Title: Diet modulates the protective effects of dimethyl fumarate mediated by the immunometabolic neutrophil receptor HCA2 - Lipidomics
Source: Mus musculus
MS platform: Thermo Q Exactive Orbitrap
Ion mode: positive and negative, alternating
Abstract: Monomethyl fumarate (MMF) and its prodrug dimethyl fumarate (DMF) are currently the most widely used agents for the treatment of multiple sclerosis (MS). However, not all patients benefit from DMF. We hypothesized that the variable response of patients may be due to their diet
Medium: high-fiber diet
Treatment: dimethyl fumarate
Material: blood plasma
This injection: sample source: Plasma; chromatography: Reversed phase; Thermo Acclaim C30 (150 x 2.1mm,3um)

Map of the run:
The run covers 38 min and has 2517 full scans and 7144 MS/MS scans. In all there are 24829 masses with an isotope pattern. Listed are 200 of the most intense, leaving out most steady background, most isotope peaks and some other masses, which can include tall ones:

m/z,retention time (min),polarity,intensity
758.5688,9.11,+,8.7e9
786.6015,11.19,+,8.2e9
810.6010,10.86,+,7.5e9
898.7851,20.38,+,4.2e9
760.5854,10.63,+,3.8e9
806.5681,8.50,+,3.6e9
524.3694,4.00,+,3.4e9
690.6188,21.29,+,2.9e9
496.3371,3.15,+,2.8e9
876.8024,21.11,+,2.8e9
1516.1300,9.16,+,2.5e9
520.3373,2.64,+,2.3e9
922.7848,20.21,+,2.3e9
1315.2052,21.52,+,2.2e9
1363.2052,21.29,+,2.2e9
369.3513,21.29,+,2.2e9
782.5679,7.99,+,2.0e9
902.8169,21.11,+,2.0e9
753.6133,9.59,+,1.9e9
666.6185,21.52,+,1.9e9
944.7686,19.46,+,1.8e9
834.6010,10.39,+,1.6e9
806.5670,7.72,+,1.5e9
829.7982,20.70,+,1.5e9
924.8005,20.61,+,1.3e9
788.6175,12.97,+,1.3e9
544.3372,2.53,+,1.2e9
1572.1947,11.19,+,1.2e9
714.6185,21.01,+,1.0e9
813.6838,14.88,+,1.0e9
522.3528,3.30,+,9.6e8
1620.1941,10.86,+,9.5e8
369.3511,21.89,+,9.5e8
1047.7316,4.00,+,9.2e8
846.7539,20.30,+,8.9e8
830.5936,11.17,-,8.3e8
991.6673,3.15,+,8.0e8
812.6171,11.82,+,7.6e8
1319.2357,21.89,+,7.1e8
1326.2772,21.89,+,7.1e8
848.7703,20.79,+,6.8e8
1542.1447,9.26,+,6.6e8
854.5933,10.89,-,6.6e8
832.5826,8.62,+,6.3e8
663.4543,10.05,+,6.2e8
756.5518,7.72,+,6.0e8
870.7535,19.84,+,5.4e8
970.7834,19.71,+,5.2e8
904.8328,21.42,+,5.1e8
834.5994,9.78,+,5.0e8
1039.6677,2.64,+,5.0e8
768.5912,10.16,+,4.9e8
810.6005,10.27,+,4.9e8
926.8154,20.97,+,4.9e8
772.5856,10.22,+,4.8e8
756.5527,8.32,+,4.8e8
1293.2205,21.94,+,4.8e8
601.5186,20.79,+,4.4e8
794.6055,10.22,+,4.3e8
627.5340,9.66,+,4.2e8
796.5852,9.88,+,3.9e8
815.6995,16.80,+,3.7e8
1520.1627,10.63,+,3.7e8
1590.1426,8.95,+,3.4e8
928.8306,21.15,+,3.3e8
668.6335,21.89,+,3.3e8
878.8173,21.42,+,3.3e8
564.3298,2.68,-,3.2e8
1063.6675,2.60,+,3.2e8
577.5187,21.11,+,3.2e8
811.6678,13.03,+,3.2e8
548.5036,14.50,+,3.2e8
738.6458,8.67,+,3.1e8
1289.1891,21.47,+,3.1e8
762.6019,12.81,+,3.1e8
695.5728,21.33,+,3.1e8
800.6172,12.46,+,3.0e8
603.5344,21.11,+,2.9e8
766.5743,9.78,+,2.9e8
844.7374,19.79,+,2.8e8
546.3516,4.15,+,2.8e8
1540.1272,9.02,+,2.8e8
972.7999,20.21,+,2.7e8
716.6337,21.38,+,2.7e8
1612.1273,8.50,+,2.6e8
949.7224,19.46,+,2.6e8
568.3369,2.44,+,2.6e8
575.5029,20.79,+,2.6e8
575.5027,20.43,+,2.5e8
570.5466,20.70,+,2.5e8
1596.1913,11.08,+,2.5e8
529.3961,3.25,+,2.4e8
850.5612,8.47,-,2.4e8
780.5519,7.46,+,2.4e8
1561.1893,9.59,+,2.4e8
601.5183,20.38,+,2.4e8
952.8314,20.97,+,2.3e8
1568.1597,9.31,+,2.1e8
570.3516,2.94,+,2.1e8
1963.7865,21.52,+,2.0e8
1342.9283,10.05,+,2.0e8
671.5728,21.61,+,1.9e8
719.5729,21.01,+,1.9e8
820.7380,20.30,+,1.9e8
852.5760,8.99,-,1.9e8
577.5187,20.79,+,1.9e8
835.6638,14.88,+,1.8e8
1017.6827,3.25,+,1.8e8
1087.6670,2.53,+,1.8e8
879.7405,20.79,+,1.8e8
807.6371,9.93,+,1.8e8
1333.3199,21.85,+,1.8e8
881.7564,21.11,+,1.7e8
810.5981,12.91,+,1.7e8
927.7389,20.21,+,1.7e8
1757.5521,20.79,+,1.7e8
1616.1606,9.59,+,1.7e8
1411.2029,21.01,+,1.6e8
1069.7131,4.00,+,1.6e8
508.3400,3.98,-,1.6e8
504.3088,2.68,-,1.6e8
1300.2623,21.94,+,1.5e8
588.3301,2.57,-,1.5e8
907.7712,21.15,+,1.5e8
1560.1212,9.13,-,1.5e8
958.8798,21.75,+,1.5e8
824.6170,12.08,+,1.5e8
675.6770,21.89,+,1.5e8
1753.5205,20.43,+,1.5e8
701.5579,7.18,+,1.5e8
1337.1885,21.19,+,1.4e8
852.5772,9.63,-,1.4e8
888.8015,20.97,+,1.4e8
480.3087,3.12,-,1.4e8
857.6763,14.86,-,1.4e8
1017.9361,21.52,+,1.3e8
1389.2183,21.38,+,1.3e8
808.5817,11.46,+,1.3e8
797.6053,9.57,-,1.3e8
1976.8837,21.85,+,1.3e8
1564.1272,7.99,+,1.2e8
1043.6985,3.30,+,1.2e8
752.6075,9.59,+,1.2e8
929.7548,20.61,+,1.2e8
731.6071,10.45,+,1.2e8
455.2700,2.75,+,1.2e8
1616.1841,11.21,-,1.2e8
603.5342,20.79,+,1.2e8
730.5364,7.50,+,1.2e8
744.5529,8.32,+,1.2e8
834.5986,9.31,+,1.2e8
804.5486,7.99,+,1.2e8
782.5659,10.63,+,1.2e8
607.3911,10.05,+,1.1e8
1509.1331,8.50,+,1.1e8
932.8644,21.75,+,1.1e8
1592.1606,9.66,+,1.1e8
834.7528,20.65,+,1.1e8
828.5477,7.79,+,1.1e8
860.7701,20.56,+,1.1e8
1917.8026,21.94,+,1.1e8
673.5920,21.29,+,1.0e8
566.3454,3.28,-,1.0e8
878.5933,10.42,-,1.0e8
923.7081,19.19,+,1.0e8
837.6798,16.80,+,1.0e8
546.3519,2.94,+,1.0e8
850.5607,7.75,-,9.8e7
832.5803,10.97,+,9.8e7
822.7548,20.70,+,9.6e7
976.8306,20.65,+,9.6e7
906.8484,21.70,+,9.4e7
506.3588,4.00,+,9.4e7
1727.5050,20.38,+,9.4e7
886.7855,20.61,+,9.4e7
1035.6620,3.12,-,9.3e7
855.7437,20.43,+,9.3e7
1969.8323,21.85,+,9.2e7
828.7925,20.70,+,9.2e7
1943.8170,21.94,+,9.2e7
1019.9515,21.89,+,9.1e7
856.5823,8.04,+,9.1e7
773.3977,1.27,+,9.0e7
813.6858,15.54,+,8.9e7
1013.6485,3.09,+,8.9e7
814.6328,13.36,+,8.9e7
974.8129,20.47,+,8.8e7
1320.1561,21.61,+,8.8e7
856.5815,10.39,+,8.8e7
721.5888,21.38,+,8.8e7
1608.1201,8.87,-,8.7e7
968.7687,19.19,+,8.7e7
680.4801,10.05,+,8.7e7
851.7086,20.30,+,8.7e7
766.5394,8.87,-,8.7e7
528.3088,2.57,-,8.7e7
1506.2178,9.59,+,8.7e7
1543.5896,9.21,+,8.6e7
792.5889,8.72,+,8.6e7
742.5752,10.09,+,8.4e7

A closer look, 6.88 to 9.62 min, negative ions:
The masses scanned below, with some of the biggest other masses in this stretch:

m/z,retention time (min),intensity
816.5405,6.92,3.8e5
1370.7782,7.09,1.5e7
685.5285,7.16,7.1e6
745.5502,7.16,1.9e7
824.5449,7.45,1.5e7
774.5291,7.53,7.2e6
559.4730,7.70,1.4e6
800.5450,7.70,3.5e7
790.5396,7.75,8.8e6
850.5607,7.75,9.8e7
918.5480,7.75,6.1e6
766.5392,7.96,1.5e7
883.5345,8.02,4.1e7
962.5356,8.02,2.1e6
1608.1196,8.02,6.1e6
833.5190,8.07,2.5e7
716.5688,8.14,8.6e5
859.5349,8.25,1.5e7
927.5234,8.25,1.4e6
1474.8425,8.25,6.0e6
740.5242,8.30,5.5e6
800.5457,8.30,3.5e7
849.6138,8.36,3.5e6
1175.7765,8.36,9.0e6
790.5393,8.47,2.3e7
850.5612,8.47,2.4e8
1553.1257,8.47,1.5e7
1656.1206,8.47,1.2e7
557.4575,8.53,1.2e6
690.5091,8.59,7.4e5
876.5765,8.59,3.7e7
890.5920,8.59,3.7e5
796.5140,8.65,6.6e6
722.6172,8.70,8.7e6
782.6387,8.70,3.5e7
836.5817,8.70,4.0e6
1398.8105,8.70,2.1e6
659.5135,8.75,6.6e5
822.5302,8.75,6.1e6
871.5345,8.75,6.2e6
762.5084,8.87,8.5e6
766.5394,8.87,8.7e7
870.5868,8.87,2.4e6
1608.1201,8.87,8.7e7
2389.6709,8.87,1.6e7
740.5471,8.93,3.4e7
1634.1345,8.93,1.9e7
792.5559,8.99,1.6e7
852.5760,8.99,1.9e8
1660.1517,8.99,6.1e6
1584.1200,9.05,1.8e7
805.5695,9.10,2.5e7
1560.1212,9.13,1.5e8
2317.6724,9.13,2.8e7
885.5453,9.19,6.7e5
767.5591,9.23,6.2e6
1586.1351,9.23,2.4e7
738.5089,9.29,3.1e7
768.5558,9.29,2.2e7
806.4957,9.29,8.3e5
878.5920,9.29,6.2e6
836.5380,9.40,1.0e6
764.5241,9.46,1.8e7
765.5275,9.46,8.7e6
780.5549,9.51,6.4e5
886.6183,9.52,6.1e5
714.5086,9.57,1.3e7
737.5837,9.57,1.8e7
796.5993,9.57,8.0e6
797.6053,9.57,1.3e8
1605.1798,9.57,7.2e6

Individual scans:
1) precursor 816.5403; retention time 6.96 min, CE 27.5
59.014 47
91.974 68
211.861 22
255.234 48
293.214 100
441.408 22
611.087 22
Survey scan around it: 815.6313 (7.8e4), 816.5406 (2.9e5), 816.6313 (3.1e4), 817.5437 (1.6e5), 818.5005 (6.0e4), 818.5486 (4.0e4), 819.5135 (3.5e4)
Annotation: Likely the lipid PC 34:3;O (C42H78NO9P, [M+HCOO]-). (p = 0.72).
Peak assignments: m/z 293.214 C18H29O3-; m/z 255.234 C16H31O2-; m/z 59.014 C2H3O2-

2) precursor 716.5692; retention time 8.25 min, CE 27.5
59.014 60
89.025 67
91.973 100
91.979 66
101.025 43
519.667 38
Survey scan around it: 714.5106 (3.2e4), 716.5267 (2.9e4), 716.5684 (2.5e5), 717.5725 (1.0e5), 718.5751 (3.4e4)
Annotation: Tentative composition C40H78NO9-. Some main peaks are unassigned, so the spectrum may be mixed.

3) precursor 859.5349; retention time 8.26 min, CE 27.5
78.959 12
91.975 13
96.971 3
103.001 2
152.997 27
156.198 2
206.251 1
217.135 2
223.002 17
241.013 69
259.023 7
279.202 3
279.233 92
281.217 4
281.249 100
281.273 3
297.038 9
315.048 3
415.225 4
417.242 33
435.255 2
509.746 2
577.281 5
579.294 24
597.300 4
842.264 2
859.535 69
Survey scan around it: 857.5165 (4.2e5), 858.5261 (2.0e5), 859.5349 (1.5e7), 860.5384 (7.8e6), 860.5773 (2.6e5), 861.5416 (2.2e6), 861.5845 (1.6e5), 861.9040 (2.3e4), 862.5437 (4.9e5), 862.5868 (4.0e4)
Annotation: The fragments point to phosphatidylinositol: PI 18:1_18:2, C45H81O13P, [M-H]-.
Peak assignments: m/z 859.535 C45H80O13P- precursor; m/z 579.294 C27H48O11P-; m/z 577.281 C27H46O11P-; m/z 297.038 C9H14O9P-; m/z 281.249 C18H33O2-; m/z 279.233 C18H31O2-; m/z 259.023 C6H12O9P-; m/z 241.013 C6H10O8P-; m/z 223.002 C6H8O7P-; m/z 152.997 C3H6O5P-; m/z 78.959 O3P-

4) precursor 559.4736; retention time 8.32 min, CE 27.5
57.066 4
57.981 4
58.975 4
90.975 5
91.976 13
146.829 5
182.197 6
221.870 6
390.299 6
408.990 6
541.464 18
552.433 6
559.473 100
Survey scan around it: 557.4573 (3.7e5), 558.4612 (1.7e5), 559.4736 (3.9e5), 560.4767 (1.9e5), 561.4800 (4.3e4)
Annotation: Tentative composition C36H63O4-.

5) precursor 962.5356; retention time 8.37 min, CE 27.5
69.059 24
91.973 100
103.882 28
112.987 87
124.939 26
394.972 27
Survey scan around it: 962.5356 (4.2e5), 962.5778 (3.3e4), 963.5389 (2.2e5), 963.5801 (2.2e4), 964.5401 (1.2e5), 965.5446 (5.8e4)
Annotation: Tentative composition C49H82NNaO14P-. Another ion of the same compound would help confirm this. Some main peaks are unassigned, so the spectrum may be mixed.

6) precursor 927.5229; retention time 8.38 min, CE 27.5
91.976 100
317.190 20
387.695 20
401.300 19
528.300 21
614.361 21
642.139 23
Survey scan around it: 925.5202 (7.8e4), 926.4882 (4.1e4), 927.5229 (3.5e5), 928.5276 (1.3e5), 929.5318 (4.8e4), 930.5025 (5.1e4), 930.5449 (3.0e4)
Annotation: Appears at about the same time as scan 3, and together they fit one molecule, C45H81O13P, as [M-H]- there and [M-H+HCOONa]- here. Likely the lipid PI 36:3 (C45H81O13P, [M-H+HCOONa]-). Another ion of the same compound would help confirm this. (p = 0.85)

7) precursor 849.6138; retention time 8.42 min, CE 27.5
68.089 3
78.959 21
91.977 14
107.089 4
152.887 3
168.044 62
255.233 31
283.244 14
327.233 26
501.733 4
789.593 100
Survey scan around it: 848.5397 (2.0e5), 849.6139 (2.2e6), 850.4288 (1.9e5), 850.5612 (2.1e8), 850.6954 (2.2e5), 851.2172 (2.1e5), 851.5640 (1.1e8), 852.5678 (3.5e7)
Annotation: A weak lead: SM 42:6;O2, C47H85N2O6P, [M+HCOO]-. This scan alone may not settle the call. (p = 0.67).
Peak assignments: m/z 789.593 C46H82N2O6P- loss of C2H4O2; m/z 283.244 C21H31-; m/z 255.233 C16H31O2-; m/z 168.044 C4H11NO4P-; m/z 78.959 O3P-

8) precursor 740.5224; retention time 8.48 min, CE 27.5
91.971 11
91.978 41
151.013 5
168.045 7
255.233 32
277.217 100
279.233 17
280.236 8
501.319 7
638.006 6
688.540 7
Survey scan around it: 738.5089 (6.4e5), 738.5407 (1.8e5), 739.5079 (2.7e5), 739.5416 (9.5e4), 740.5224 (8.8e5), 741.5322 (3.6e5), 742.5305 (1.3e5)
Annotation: Ion C41H75NO8P-, likely [M-H]- of C41H76NO8P; structure open. (p = 0.88). Likely class: Glycerophospholipids.
Chance of each structure for C41H76NO8P [M-H]-: CCC=CCC=CCC=CCCCCCCCC(=O)OCC(COP(=O)(O)OCCN(C)C)OC(=O)CCCCCCCCCCCCCCC (0.19); CCC=CCC=CCC=CCCCCCCCC(=O)OC(COC(=O)CCCCCCCCCCCCCCC)COP(=O)(O)OCCN(C)C (0.18); none of these (0.63)
Peak assignments: m/z 279.233 C18H31O2-; m/z 277.217 C18H29O2-; m/z 255.233 C16H31O2-

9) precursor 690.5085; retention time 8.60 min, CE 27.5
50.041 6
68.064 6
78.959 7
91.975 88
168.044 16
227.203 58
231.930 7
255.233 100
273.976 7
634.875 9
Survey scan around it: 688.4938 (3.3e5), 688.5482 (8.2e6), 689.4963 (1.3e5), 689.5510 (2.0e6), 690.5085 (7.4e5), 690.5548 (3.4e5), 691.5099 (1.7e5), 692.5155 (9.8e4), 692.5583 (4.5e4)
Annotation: Ion C37H73NO8P-, likely [M-H]- of C37H74NO8P; structure open. (p = 0.84). Likely class: Glycerophospholipids.
Peak assignments: m/z 255.233 C16H31O2-; m/z 227.203 C14H27O2-; m/z 168.044 C4H11NO4P-; m/z 78.959 O3P-

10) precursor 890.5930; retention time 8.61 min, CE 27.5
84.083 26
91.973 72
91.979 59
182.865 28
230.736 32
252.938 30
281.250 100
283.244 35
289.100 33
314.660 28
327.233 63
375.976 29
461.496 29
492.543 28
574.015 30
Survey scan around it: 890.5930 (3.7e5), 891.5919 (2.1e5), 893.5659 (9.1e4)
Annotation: Tentative composition C50H85NO10P-. (p = 0.89). Likely class: Glycerophospholipids. This scan alone may not settle the call.
Peak assignments: m/z 289.100 C16H18O3P-; m/z 283.244 C21H31-; m/z 281.250 C18H33O2-; m/z 84.083 C5H10N-

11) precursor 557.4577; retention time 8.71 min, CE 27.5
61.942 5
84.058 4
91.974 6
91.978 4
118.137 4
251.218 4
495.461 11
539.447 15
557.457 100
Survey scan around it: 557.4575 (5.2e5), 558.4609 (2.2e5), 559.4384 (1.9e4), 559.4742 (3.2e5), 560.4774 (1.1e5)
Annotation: Ion C36H61O4-, likely [M-H]- of C36H62O4; structure open. (p = 0.83). Likely class: Fatty Acyls.
Chance of each structure for C36H62O4 [M-H]-: CCCCCC1C=CC2C(C=CC(CCCCCCCC(=O)O)C2CCCCCCCC(=O)O)C1CCCCC (0.12); CCCCCC1C=C2C(C=CC(CCCCCCCC(=O)O)C2CCCCCCCC(=O)O)CC1CCCCC (0.05); CCCCCC1C=CC2CC(CCCCCCCC(=O)O)C(CCCCCCCC(=O)O)=CC2C1CCCCC (0.03); none of these (0.80)
Peak assignments: m/z 557.457 C36H61O4- precursor; m/z 539.447 C36H59O3- loss of H2O; m/z 495.461 C35H59O- loss of CH2O3

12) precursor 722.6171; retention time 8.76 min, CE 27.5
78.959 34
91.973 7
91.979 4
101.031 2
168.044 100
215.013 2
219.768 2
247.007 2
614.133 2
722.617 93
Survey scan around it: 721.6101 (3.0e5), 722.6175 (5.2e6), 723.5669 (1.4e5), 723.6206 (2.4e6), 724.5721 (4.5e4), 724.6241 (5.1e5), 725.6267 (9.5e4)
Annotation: Tentative formulas, best first: C39H85N3O6P- 0.14. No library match.

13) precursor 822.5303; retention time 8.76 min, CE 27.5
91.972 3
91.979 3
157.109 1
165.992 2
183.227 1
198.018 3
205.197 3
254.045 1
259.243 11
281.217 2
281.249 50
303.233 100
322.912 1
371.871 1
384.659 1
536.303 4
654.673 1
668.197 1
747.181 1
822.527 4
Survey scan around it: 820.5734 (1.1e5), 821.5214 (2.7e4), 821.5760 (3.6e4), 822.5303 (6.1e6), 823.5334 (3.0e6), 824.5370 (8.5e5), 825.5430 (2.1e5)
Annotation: Likely the lipid PS 39:5 (C45H78NO10P, [M-H]-). (p = 0.85).
Peak assignments: m/z 822.527 C45H77NO10P- precursor; m/z 536.303 C25H47NO9P-; m/z 303.233 C20H31O2-; m/z 281.249 C18H33O2-; m/z 259.243 C19H31-

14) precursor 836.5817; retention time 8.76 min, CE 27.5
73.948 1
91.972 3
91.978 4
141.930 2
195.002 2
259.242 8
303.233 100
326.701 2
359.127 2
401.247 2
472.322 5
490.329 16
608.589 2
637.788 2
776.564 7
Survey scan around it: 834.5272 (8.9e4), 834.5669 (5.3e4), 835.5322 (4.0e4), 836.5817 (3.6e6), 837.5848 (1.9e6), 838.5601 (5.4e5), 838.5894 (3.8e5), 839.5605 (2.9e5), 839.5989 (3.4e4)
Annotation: Ion C47H83NO9P-, likely [M+HCOO]- of C46H82NO7P; structure open. (p = 0.78). Likely class: Glycerophospholipids. This scan alone may not settle the call.
Peak assignments: m/z 776.564 C45H79NO7P- loss of C2H4O2; m/z 490.329 C25H49NO6P-; m/z 472.322 C25H47NO5P-; m/z 303.233 C20H31O2-; m/z 259.242 C19H31-

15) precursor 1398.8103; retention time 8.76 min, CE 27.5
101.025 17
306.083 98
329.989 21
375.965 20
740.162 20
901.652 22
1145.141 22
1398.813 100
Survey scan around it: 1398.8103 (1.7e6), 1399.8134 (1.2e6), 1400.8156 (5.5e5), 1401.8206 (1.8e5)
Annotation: Tentative composition C67H120N3O27-. (p = 0.60).
Chance of each structure for C67H121N3O27 [M-H]-: CCCCCCCCCCCCCC=CC(O)C(COC1OC(CO)C(OC2OC(CO)C(OC3OC(CO)C(O)C(O)C3NC(C)=O)C(OC3(C(=O)O)CC(O)C(NC(=O)CO)C(C(O)C(O)CO)O3)C2O)C(O)C1O)NC(=O)CCCCCCCCCCCCCCCCC (0.17); GM2 t18:0/18:1, CCCCCCC=CCCCCCCCCCC(=O)NC(COC1OC(CO)C(OC2OC(CO)C(OC3OC(CO)C(O)C(O)C3NC(C)=O)C(OC3(C(=O)O)CC(O)C(NC(C)=O)C(C(O)C(O)CO)O3)C2O)C(O)C1O)C(O)C(O)CCCCCCCCCCCCCC (0.08); none of these (0.75)
Peak assignments: m/z 1398.813 C67H120N3O27- precursor; m/z 101.025 C4H5O3-

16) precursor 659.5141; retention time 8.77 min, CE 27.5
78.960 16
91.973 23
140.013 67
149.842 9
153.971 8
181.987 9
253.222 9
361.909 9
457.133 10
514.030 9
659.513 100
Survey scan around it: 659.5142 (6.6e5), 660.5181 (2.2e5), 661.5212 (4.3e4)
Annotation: A weak lead: PE-Cer 34:1;O2, C36H73N2O6P, [M-H]-. (p = 0.68).
Peak assignments: m/z 659.513 C36H72N2O6P- precursor; m/z 181.987 C3H5NO6P-; m/z 140.013 C2H7NO4P-; m/z 78.960 O3P-

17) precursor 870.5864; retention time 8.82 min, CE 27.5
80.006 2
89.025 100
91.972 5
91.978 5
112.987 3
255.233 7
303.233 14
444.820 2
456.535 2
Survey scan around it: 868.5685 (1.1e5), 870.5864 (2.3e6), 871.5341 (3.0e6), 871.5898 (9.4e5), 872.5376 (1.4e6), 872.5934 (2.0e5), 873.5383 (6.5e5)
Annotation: Tentative composition C47H85NO11P-. Another ion of the same compound would help confirm this. (p = 0.79).
Peak assignments: m/z 303.233 C20H31O2-; m/z 255.233 C16H31O2-; m/z 89.025 C3H5O3-

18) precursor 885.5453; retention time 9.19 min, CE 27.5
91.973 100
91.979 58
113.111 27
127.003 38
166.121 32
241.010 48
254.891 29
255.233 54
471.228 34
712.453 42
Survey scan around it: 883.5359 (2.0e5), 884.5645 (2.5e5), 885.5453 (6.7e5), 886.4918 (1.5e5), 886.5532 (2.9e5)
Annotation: Tentative composition C47H82O13P-. Some main peaks are unassigned, so the spectrum may be mixed.

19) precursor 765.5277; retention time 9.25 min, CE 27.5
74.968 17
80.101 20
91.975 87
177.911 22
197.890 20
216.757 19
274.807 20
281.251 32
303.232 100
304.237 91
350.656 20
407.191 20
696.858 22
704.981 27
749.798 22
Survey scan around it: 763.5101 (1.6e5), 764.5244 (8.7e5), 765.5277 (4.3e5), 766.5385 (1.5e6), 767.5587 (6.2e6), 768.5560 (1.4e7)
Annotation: The ion is C43H75NO8P-. What was isolated is the M+1 isotope of that ion.

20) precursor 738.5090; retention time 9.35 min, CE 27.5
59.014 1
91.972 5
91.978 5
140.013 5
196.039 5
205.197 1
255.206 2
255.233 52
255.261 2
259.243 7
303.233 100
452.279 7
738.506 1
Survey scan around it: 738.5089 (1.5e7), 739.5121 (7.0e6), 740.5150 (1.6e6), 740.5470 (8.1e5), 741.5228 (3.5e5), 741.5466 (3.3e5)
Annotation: [M-H]- of PE 16:0_20:4, C41H74NO8P (rule-based lipid annotation).
Peak assignments: m/z 738.506 C41H73NO8P- precursor; m/z 452.279 C21H43NO7P-; m/z 303.233 C20H31O2-; m/z 259.243 C19H31-; m/z 255.233 C16H31O2-; m/z 196.039 C5H11NO5P-; m/z 140.013 C2H7NO4P-

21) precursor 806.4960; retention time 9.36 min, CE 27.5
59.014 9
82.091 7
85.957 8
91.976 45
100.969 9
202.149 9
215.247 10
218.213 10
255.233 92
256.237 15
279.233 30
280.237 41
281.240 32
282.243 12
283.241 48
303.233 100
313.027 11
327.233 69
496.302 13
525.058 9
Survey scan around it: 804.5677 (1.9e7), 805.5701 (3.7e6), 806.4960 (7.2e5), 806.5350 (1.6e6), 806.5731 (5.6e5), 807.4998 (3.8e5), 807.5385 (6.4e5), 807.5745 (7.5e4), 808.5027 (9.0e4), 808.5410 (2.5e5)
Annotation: Comes out with scan 20, and the two masses fit one molecule, C41H74NO8P, as [M-H]- there and [M-H+HCOONa]- here. A weak lead: PE 36:4, C41H74NO8P, [M-H+HCOONa]-. Another ion of the same compound would help confirm this. (p = 0.51) The spectrum may be mixed.
Peak assignments: m/z 255.233 C16H31O2-; m/z 218.213 C12H28NO2-; m/z 59.014 C2H3O2-

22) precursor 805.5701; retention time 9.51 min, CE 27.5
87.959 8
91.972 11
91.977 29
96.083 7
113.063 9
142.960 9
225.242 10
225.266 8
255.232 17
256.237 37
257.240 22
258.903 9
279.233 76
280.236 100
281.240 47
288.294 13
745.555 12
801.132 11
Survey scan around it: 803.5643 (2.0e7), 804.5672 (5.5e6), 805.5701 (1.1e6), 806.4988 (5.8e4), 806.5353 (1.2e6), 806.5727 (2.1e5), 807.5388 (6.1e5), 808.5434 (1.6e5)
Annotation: Neutral losses: C2H4O2 to 745.555. Fragments with one fitting formula: 96.083 C6H10N-. No formula scored well. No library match.

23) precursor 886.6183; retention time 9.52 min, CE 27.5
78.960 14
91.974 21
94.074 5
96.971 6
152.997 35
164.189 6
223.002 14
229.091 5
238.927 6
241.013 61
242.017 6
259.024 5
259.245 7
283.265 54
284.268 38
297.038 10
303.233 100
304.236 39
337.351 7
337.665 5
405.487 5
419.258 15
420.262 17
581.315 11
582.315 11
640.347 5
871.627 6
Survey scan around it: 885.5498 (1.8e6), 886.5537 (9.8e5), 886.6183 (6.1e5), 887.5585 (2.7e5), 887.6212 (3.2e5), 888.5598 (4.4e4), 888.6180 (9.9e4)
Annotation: Tentative composition C48H89NO11P-. (p = 0.55) The spectrum may be mixed.
Peak assignments: m/z 581.315 C27H50O11P-; m/z 420.262 C20H38NO8-; m/z 337.351 C23H45O-; m/z 303.233 C20H31O2-; m/z 297.038 C9H14O9P-; m/z 283.265 C18H35O2-; m/z 259.245 C19H31-; m/z 241.013 C6H10O8P-; m/z 223.002 C6H8O7P-; m/z 152.997 C3H6O5P-; m/z 96.971 H2O4P-; m/z 78.960 O3P-

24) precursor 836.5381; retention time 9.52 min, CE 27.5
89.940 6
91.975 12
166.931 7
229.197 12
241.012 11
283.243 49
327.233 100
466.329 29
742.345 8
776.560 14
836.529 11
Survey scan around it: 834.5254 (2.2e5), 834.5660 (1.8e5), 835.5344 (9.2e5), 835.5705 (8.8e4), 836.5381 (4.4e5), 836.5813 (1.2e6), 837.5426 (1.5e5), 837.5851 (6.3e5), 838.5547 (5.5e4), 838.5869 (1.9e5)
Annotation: A weak lead: PS 40:6, C46H78NO10P, [M-H]-. What was isolated is the M+2 isotope of that ion. (p = 0.64) The spectrum may be mixed.

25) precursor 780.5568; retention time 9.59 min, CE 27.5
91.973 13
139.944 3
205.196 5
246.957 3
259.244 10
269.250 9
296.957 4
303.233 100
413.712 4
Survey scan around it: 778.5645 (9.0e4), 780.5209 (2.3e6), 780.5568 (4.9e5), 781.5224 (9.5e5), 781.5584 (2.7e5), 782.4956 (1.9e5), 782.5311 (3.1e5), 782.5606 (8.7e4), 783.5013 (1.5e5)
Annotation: Ion C44H79NO8P-, likely [M-H]- of C44H80NO8P; structure open. (p = 0.80) Likely class: Glycerophospholipids. The spectrum may be mixed.
Chance of each structure for C44H80NO8P [M-H]-: CCCCCC=CCC=CCC=CCC=CCCCC(=O)OC(COC(=O)CCCCCCCCCCCCCCCC)COP(=O)(O)OCCN(C)C (in silico) (0.12); CCCCCC=CCC=CCC=CCC=CCCCC(=O)OCC(COP(=O)(O)OCCN(C)C)OC(=O)CCCCCCCCCCCCCCCC (in silico) (0.04); none of these (0.84)
Peak assignments: m/z 303.233 C20H31O2-; m/z 269.250 C17H33O2-; m/z 259.244 C19H31-; m/z 205.196 C15H25-

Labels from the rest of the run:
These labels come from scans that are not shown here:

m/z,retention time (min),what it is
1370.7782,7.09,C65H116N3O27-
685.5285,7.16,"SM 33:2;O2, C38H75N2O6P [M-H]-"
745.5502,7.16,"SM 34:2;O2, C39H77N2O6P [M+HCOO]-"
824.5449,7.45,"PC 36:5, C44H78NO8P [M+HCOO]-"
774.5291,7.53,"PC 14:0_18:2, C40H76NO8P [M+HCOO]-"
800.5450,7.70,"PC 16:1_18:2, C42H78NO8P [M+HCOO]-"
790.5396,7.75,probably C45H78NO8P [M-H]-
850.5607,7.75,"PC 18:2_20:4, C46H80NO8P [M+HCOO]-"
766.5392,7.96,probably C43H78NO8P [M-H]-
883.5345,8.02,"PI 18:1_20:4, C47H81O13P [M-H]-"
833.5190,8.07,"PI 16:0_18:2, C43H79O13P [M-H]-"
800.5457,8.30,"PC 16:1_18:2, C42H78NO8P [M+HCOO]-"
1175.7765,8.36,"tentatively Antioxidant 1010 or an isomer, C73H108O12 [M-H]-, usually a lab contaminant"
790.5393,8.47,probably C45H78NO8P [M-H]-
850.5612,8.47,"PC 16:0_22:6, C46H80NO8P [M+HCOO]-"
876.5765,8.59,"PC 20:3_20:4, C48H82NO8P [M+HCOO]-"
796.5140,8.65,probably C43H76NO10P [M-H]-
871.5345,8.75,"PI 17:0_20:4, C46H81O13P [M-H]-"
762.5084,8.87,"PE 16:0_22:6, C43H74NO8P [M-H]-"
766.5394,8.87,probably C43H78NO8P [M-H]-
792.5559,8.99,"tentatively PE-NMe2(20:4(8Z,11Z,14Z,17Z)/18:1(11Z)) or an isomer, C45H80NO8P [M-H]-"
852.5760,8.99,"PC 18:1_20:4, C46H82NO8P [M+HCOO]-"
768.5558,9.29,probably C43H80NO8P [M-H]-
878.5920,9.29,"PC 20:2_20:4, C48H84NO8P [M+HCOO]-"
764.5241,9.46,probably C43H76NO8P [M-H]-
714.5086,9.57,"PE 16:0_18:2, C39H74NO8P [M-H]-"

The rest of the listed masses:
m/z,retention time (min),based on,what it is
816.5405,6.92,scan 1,"likely PC 34:3;O, C42H78NO9P [M+HCOO]-"
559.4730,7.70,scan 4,tentatively C36H63O4-
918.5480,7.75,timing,probably [M+HCOO+HCOONa]- of the molecule that gives 850.5607 (PC 18:2_20:4)
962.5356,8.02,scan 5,tentatively C49H82NNaO14P- (the spectrum may be mixed)
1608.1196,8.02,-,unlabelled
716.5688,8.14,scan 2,tentatively C40H78NO9- (the spectrum may be mixed)
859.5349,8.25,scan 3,"PI 18:1_18:2, C45H81O13P [M-H]-"
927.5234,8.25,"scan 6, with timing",probably [M-H+HCOONa]- of the molecule that gives 859.5349 (PI 18:1_18:2)
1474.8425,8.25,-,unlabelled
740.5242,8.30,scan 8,probably C41H76NO8P [M-H]-
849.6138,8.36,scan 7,"tentatively SM 42:6;O2, C47H85N2O6P [M+HCOO]-"
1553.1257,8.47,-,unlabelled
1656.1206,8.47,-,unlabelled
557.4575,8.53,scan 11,probably C36H62O4 [M-H]-
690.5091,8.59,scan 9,probably C37H74NO8P [M-H]-
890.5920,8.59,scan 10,tentatively C50H85NO10P-
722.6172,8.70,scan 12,unlabelled
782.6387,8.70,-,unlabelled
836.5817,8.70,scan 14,probably C46H82NO7P [M+HCOO]-
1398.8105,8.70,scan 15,tentatively C67H120N3O27-
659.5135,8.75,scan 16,"tentatively PE-Cer 34:1;O2, C36H73N2O6P [M-H]-"
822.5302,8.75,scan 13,"likely PS 39:5, C45H78NO10P [M-H]-"
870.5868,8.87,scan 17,tentatively C47H85NO11P-
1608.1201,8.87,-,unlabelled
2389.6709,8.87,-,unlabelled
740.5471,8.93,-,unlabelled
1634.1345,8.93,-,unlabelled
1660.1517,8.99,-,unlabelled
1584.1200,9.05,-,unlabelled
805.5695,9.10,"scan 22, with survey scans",probably an isotope peak of 802.5616
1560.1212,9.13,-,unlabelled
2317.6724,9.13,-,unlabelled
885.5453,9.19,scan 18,tentatively C47H82O13P- (the spectrum may be mixed)
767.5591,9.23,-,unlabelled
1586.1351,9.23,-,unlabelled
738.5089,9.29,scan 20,"PE 16:0_20:4, C41H74NO8P [M-H]-"
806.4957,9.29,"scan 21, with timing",probably [M-H+HCOONa]- of the molecule that gives 738.5089 (PE 16:0_20:4)
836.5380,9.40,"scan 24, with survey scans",probably an isotope peak of 835.5345
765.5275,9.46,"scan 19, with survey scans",probably an isotope peak of 764.5241
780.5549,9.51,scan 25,probably C44H80NO8P [M-H]- (the spectrum may be mixed)
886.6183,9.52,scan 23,tentatively C48H89NO11P- (the spectrum may be mixed)
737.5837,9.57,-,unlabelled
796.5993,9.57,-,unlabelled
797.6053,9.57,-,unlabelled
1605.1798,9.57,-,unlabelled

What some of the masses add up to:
- At 7.75 min, 2 masses probably come from one molecule, PC 18:2_20:4 (C46H80NO8P): 850.5607 [M+HCOO]- and 918.5480 [M+HCOO+HCOONa]-.
- At 8.25 min, 2 masses probably come from one molecule, PI 18:1_18:2 (C45H81O13P): 859.5349 [M-H]- and 927.5234 [M-H+HCOONa]-.
- At 9.29 min, 2 masses probably come from one molecule, PE 16:0_20:4 (C41H74NO8P): 738.5089 [M-H]- and 806.4957 [M-H+HCOONa]-.